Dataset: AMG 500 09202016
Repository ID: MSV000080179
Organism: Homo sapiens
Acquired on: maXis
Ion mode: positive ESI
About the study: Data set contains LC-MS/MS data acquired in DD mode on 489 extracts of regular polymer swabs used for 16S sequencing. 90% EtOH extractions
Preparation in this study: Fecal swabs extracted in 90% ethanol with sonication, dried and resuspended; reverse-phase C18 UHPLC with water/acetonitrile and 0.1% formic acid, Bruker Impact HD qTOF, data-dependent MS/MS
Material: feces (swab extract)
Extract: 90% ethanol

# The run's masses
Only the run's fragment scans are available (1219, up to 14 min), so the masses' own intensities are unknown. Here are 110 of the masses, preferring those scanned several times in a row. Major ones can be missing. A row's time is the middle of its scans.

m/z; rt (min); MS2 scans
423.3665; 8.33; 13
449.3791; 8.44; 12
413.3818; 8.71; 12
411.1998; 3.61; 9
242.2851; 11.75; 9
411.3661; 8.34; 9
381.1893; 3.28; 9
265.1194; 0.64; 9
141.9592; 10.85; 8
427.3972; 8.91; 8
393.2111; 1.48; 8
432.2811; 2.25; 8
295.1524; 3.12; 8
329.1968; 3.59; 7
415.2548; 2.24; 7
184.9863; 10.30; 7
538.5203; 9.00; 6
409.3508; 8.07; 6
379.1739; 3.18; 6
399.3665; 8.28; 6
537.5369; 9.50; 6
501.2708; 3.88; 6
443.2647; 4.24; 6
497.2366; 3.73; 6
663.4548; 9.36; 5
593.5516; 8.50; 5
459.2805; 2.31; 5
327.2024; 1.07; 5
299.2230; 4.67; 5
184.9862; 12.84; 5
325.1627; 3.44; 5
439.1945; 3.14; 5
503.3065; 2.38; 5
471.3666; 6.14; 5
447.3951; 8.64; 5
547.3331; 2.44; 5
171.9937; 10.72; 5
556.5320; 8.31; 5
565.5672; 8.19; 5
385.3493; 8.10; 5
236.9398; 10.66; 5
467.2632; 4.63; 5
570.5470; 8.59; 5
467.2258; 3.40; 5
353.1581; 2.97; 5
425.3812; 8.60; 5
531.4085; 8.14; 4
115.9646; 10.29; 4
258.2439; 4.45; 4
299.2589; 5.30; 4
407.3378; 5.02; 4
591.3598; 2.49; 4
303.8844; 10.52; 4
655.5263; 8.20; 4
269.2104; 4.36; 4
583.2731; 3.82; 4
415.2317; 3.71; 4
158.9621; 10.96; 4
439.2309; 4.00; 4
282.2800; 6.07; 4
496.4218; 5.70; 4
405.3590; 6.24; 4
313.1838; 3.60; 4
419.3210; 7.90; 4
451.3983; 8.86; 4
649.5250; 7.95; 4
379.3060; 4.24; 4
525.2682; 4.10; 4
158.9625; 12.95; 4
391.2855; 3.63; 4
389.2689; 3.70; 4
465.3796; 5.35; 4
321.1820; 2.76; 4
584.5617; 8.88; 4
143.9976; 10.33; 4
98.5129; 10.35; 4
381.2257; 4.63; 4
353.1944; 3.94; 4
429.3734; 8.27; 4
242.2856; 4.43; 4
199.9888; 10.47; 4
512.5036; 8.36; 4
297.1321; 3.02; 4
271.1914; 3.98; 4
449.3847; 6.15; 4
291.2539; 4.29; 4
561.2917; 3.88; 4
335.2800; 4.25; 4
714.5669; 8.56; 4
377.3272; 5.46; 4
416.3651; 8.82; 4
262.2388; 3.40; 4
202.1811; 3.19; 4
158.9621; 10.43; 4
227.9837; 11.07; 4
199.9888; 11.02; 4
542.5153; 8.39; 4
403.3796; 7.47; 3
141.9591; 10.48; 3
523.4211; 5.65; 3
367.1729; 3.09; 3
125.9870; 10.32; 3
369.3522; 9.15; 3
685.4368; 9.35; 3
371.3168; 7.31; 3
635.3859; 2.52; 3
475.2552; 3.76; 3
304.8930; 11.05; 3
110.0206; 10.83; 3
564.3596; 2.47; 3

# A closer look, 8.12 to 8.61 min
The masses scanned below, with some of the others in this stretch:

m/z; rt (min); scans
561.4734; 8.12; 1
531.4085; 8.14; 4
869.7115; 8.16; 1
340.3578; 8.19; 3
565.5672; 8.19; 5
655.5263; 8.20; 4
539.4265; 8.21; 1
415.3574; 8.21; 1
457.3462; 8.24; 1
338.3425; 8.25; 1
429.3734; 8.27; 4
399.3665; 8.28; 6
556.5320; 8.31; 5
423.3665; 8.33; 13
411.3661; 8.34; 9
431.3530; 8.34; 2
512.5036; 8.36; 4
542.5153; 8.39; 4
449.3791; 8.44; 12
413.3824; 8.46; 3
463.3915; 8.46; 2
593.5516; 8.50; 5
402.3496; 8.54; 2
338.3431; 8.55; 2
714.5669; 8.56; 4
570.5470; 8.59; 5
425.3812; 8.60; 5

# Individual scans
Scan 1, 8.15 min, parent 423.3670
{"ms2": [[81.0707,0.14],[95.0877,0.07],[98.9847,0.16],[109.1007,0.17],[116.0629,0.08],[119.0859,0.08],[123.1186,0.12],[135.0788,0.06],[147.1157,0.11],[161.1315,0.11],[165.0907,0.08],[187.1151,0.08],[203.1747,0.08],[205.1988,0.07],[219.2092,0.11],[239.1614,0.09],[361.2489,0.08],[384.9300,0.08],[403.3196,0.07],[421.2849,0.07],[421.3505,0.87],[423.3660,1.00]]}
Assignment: By mass alone: 161.1315 C12H17+, 119.0859 C9H11+, 109.1007 C8H13+, 81.0707 C6H9+.

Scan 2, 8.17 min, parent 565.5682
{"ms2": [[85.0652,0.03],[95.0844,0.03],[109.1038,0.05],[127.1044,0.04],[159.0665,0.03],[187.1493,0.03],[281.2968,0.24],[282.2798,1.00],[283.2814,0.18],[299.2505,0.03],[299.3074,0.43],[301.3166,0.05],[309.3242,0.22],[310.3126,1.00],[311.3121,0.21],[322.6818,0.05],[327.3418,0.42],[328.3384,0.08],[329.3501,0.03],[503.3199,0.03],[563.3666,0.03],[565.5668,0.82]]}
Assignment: Ion formula C36H73N2O2+; adduct and structure open. This scan alone may not settle the call.

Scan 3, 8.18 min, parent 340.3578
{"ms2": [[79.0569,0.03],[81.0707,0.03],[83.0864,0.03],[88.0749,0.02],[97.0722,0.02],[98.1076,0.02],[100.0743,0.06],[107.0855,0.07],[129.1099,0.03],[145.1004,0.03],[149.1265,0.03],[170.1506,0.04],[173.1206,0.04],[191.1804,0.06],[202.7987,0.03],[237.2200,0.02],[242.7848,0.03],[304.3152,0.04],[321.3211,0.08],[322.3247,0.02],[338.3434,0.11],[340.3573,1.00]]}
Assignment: Tentative composition C22H46NO+.

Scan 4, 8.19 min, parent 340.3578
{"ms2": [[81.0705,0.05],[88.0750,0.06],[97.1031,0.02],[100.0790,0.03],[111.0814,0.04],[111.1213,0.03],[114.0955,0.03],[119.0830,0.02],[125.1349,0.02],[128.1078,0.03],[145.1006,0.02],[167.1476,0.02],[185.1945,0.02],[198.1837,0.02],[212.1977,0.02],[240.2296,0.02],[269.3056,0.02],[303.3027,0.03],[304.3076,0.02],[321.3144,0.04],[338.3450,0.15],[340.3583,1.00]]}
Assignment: Tentative composition C22H46NO+.

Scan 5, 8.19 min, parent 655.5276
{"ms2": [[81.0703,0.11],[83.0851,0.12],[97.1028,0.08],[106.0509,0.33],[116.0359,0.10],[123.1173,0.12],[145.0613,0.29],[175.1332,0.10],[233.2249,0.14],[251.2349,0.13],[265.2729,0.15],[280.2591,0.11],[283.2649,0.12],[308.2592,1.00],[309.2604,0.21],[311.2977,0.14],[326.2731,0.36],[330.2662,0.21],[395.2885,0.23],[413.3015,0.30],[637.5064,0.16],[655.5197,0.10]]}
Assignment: Ion C37H71N2O7+, likely [M+H]+ of C37H70N2O7; structure open. Estimated probability 0.95.
Peak assignments:
  81.0703 C6H9+
  83.0851 C6H11+
  123.1173 C9H15+
  145.0613 C5H9N2O3+
  175.1332 C9H19O3+
  233.2249 C17H29+
  251.2349 C17H31O+
  308.2592 C19H34NO2+
  326.2731 C22H34N2+•
  330.2662 C21H34N2O+•
  395.2885 C22H39N2O4+
  413.3015 C22H41N2O5+
  655.5197 C37H71N2O7+ (precursor)
Structure candidates for C37H70N2O7 [M+H]+, most likely first:
  CC(C)CCCCCCCCCCCC(=O)OC(CCCCCCCCCCCC(C)C)CC(=O)NCC(=O)NC(CO)C(=O)O: 45%
  NAGlySer 15:0/17:0, CCCCCCCCCCCCCCC(=O)OC(CCCCCCCC)CCCCCCCC(=O)NCC(=O)NC(CO)C(=O)O: 7%
  none of these: 48%

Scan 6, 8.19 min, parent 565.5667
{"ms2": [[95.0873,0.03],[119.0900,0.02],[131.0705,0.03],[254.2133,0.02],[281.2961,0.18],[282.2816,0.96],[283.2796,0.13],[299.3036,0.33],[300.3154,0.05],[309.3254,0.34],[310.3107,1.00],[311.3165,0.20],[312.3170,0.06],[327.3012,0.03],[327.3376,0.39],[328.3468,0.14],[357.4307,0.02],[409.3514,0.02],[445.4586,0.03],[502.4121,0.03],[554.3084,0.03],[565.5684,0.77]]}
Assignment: Likely N-[2-(hexadecanoylamino)ethyl]octadecanamide, CCCCCCCCCCCCCCCCCC(=O)NCCNC(=O)CCCCCCCCCCCCCCC or a close isomer (C36H72N2O2, [M+H]+). Estimated probability 0.72.
Peak assignments:
  281.2961 C18H37N2+
  299.3036 C18H39N2O+
  309.3254 C20H41N2+
  310.3107 C20H40NO+
  327.3376 C20H43N2O+
  565.5684 C36H73N2O2+ (precursor)

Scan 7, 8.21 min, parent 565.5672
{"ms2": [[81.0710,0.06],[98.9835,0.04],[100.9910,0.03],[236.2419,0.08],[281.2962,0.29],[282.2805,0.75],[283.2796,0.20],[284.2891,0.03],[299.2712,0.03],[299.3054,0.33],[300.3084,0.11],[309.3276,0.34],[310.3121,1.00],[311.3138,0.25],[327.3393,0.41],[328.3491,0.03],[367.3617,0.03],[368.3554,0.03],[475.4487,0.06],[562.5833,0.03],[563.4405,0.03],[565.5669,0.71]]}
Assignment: Likely N-[2-(hexadecanoylamino)ethyl]octadecanamide, CCCCCCCCCCCCCCCCCC(=O)NCCNC(=O)CCCCCCCCCCCCCCC or a close isomer (C36H72N2O2, [M+H]+). This scan alone may not settle the call. Estimated probability 0.73.
Peak assignments:
  281.2962 C18H37N2+
  282.2805 C18H36NO+
  299.3054 C18H39N2O+
  309.3276 C20H41N2+
  310.3121 C20H40NO+
  565.5669 C36H73N2O2+ (precursor)

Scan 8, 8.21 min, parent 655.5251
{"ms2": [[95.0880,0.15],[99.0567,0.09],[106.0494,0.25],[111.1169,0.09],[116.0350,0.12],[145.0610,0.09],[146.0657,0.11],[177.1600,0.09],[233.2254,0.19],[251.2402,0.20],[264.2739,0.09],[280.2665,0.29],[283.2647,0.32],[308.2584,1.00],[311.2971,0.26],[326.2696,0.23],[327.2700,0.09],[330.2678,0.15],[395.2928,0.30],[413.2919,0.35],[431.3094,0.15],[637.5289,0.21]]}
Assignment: Ion C37H71N2O7+, likely [M+H]+ of C37H70N2O7; structure open. Estimated probability 0.70.
Peak assignments:
  106.0494 C3H8NO3+
  111.1169 C8H15+
  116.0350 C4H6NO3+
  145.0610 C5H9N2O3+
  177.1600 C8H21N2O2+
  233.2254 C17H29+
  308.2584 C19H34NO2+
  326.2696 C19H36NO3+
  330.2678 C21H34N2O+•
  413.2919 C23H41O6+
  431.3094 C22H43N2O6+
Structure candidates for C37H70N2O7 [M+H]+, most likely first:
  CC(C)CCCCCCCCCCCC(=O)OC(CCCCCCCCCCCC(C)C)CC(=O)NCC(=O)NC(CO)C(=O)O: 38%
  NAGlySer 15:0/17:0, CCCCCCCCCCCCCCC(=O)OC(CCCCCCCC)CCCCCCCC(=O)NCC(=O)NC(CO)C(=O)O: 9%
  CCCC(C)CCCCCCCCCC(CC(=O)NCC(=O)NC(CO)C(=O)O)OC(=O)CCCCCCCCCCCC(C)C: 7%
  CCCCCCCCCCCCCCCC(=O)OC(CCCCCCCCCCCCCC)C(=O)NCC(=O)NC(CO)C(=O)O: 6%
  none of these: 40%

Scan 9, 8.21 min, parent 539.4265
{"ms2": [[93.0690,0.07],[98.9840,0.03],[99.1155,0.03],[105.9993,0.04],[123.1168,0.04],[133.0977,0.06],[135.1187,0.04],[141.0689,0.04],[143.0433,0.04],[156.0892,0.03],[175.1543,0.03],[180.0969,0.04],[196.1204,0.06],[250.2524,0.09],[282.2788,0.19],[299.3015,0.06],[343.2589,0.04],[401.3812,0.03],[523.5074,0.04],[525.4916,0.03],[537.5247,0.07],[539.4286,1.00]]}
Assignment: By mass alone: 141.0689 C11H9+, 123.1168 C9H15+, 93.0690 C7H9+.

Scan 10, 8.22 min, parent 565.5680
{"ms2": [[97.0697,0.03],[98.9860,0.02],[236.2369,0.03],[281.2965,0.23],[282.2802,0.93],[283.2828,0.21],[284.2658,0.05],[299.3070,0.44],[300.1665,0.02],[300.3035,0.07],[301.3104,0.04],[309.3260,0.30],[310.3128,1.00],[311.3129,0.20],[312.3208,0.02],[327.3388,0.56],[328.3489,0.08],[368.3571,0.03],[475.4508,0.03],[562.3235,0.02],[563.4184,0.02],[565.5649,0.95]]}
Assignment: Ion formula C36H73N2O2+; adduct and structure open. This scan alone may not settle the call.

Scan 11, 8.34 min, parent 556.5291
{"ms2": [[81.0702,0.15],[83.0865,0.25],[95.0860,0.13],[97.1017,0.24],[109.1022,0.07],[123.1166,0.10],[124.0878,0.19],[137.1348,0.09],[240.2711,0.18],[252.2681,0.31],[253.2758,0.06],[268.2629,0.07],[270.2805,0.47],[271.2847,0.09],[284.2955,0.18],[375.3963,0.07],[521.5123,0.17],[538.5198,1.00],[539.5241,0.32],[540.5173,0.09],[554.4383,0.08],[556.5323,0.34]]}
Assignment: Ion C34H70NO4+, likely [M+H]+ of C34H69NO4; structure open. Estimated probability 0.94. Class: Sphingolipids.
Peak assignments:
  81.0702 C6H9+
  83.0865 C6H11+
  95.0860 C7H11+
  97.1017 C7H13+
  123.1166 C9H15+
  252.2681 C17H34N+
  268.2629 C17H34NO+
  270.2805 C17H36NO+
  284.2955 C18H38NO+
  538.5198 C34H68NO3+ loss of H2O
  556.5323 C34H70NO4+ (precursor)

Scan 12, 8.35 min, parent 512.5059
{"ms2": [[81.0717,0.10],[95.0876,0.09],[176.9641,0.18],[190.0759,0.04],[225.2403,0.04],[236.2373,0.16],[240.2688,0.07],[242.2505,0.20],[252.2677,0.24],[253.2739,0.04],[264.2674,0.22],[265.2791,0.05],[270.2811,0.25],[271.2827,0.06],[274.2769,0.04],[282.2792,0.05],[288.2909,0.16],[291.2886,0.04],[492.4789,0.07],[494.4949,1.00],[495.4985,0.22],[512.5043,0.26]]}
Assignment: Ion C32H66NO3+, likely [M+H]+ of C32H65NO3; structure open. Estimated probability 0.94.
Peak assignments:
  236.2373 C16H30N+
  240.2688 C16H34N+
  252.2677 C17H34N+
  264.2674 C18H34N+
  282.2792 C18H36NO+
  288.2909 C17H38NO2+
  494.4949 C32H64NO2+ loss of H2O
  512.5043 C32H66NO3+ (precursor)

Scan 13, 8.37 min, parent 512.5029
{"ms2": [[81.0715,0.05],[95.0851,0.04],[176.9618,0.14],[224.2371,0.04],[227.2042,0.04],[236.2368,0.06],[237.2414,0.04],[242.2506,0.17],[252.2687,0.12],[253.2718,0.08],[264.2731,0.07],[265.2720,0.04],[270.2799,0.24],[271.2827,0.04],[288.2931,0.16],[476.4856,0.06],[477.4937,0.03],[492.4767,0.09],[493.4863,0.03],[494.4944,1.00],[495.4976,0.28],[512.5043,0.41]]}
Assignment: Ion C32H66NO3+, likely [M+H]+ of C32H65NO3; structure open. Estimated probability 0.96.
Peak assignments:
  236.2368 C16H30N+
  252.2687 C17H34N+
  270.2799 C17H36NO+
  494.4944 C32H64NO2+ loss of H2O
  512.5043 C32H66NO3+ (precursor)

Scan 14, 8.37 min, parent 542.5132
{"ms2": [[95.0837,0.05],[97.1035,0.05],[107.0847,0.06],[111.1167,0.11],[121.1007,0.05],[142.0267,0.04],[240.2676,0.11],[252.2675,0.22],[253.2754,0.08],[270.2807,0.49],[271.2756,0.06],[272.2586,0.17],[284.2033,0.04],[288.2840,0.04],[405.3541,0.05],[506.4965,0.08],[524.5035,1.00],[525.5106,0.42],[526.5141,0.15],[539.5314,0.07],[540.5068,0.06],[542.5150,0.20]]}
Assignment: Ion C33H68NO4+, likely [M+H]+ of C33H67NO4; structure open. Estimated probability 0.96.
Peak assignments:
  107.0847 C8H11+
  111.1167 C8H15+
  121.1007 C9H13+
  240.2676 C16H34N+
  252.2675 C17H34N+
  272.2586 C16H34NO2+
  524.5035 C33H66NO3+ loss of H2O
  542.5150 C33H68NO4+ (precursor)

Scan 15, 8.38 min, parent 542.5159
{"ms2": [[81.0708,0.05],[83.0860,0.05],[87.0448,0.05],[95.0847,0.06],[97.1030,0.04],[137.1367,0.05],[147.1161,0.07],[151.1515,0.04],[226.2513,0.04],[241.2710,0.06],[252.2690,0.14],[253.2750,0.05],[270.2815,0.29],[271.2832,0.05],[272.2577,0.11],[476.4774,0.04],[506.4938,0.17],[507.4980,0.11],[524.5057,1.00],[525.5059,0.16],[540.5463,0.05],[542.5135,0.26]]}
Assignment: Ion C33H68NO4+, likely [M+H]+ of C33H67NO4; structure open. Estimated probability 0.96.
Peak assignments:
  81.0708 C6H9+
  83.0860 C6H11+
  87.0448 C4H7O2+
  95.0847 C7H11+
  147.1161 C11H15+
  226.2513 C15H32N+
  252.2690 C17H34N+
  272.2577 C16H34NO2+
  506.4938 C33H64NO2+ loss of 2 H2O
  524.5057 C33H66NO3+ loss of H2O
  542.5135 C33H68NO4+ (precursor)

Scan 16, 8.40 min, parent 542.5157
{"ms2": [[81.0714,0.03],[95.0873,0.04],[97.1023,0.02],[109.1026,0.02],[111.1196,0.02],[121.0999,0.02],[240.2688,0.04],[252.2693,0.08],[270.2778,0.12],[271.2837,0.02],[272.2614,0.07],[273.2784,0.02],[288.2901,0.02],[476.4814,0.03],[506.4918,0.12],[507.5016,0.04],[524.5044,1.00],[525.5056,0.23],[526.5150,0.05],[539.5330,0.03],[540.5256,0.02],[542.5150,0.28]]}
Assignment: Ion C33H68NO4+, likely [M+H]+ of C33H67NO4; structure open. Estimated probability 0.99.
Peak assignments:
  240.2688 C16H34N+
  252.2693 C17H34N+
  270.2778 C17H36NO+
  506.4918 C33H64NO2+ loss of 2 H2O
  524.5044 C33H66NO3+ loss of H2O
  542.5150 C33H68NO4+ (precursor)

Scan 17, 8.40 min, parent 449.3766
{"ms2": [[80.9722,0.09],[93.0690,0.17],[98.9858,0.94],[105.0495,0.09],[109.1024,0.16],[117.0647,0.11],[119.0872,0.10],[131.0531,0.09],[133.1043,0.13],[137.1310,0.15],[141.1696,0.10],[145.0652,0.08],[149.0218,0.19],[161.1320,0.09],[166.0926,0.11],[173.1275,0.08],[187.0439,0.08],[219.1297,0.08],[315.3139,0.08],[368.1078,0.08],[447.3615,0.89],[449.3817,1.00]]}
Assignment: By mass alone: 161.1320 C12H17+, 117.0647 C4H9N2O2+.

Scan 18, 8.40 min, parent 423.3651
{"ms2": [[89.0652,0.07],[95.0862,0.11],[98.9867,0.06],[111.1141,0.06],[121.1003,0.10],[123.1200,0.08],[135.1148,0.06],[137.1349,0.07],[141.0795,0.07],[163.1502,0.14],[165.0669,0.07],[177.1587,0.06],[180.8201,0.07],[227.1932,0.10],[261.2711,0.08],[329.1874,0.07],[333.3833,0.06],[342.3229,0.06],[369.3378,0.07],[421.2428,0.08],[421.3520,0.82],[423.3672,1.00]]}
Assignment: By mass alone: 121.1003 C9H13+, 95.0862 C7H11+.

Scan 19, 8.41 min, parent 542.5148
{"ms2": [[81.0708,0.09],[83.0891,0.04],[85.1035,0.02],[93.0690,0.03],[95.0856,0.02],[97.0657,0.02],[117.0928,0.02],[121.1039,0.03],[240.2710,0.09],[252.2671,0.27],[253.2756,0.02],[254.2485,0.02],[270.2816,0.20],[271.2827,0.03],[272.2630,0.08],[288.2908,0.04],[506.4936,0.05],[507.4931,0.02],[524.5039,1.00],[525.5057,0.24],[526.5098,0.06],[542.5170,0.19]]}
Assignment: Ion C33H68NO4+, likely [M+H]+ of C33H67NO4; structure open. Estimated probability 0.98.
Peak assignments:
  81.0708 C6H9+
  252.2671 C17H34N+
  506.4936 C33H64NO2+ loss of 2 H2O
  524.5039 C33H66NO3+ loss of H2O
  542.5170 C33H68NO4+ (precursor)

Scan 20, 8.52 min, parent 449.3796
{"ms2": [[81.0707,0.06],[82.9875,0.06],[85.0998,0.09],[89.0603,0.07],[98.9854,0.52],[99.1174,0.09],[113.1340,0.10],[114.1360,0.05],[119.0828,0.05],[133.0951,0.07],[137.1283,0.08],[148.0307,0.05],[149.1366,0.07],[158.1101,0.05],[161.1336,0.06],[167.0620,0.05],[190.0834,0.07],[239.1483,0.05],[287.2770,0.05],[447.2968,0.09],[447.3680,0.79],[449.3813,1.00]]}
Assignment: By mass alone: 99.1174 C7H15+, 89.0603 C4H9O2+, 81.0707 C6H9+.

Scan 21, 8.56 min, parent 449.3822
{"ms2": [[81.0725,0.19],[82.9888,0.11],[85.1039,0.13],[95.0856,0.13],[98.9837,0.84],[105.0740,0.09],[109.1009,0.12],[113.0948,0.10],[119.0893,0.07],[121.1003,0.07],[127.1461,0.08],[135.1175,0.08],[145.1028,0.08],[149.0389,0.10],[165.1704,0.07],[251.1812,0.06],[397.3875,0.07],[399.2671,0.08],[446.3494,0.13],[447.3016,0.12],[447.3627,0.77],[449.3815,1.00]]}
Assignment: By mass alone: 135.1175 C10H15+, 121.1003 C9H13+, 109.1009 C8H13+, 95.0856 C7H11+.

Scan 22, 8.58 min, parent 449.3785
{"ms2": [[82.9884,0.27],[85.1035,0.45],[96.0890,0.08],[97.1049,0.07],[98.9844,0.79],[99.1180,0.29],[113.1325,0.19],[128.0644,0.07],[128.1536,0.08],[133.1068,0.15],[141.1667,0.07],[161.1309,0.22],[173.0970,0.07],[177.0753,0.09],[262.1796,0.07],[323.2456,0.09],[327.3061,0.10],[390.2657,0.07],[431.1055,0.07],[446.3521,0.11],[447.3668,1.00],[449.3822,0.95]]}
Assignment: By mass alone: 113.1325 C8H17+.

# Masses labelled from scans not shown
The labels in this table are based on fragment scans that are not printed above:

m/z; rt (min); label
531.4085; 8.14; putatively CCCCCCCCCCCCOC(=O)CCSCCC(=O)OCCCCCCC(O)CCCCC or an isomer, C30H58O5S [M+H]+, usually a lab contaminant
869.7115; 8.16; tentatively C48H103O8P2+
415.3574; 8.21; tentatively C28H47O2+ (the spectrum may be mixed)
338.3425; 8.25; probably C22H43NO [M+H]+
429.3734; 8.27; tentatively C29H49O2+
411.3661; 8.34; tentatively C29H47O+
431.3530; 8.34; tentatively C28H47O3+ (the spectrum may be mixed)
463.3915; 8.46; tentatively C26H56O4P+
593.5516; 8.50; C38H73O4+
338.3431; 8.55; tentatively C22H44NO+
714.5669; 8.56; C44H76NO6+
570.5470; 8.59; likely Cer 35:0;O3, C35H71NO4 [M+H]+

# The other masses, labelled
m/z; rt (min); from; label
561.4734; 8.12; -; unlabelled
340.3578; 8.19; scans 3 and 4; tentatively C22H46NO+
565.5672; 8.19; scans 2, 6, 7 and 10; likely N-[2-(hexadecanoylamino)ethyl]octadecanamide or an isomer, C36H72N2O2 [M+H]+, usually a lab contaminant
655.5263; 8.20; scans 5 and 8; probably C37H70N2O7 [M+H]+
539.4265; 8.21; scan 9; unlabelled
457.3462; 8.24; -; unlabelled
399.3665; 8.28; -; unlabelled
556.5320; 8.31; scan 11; probably C34H69NO4 [M+H]+
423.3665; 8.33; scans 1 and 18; unlabelled
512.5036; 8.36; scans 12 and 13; probably C32H65NO3 [M+H]+
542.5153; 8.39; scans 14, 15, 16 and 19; probably C33H67NO4 [M+H]+
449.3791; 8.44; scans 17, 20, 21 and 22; unlabelled
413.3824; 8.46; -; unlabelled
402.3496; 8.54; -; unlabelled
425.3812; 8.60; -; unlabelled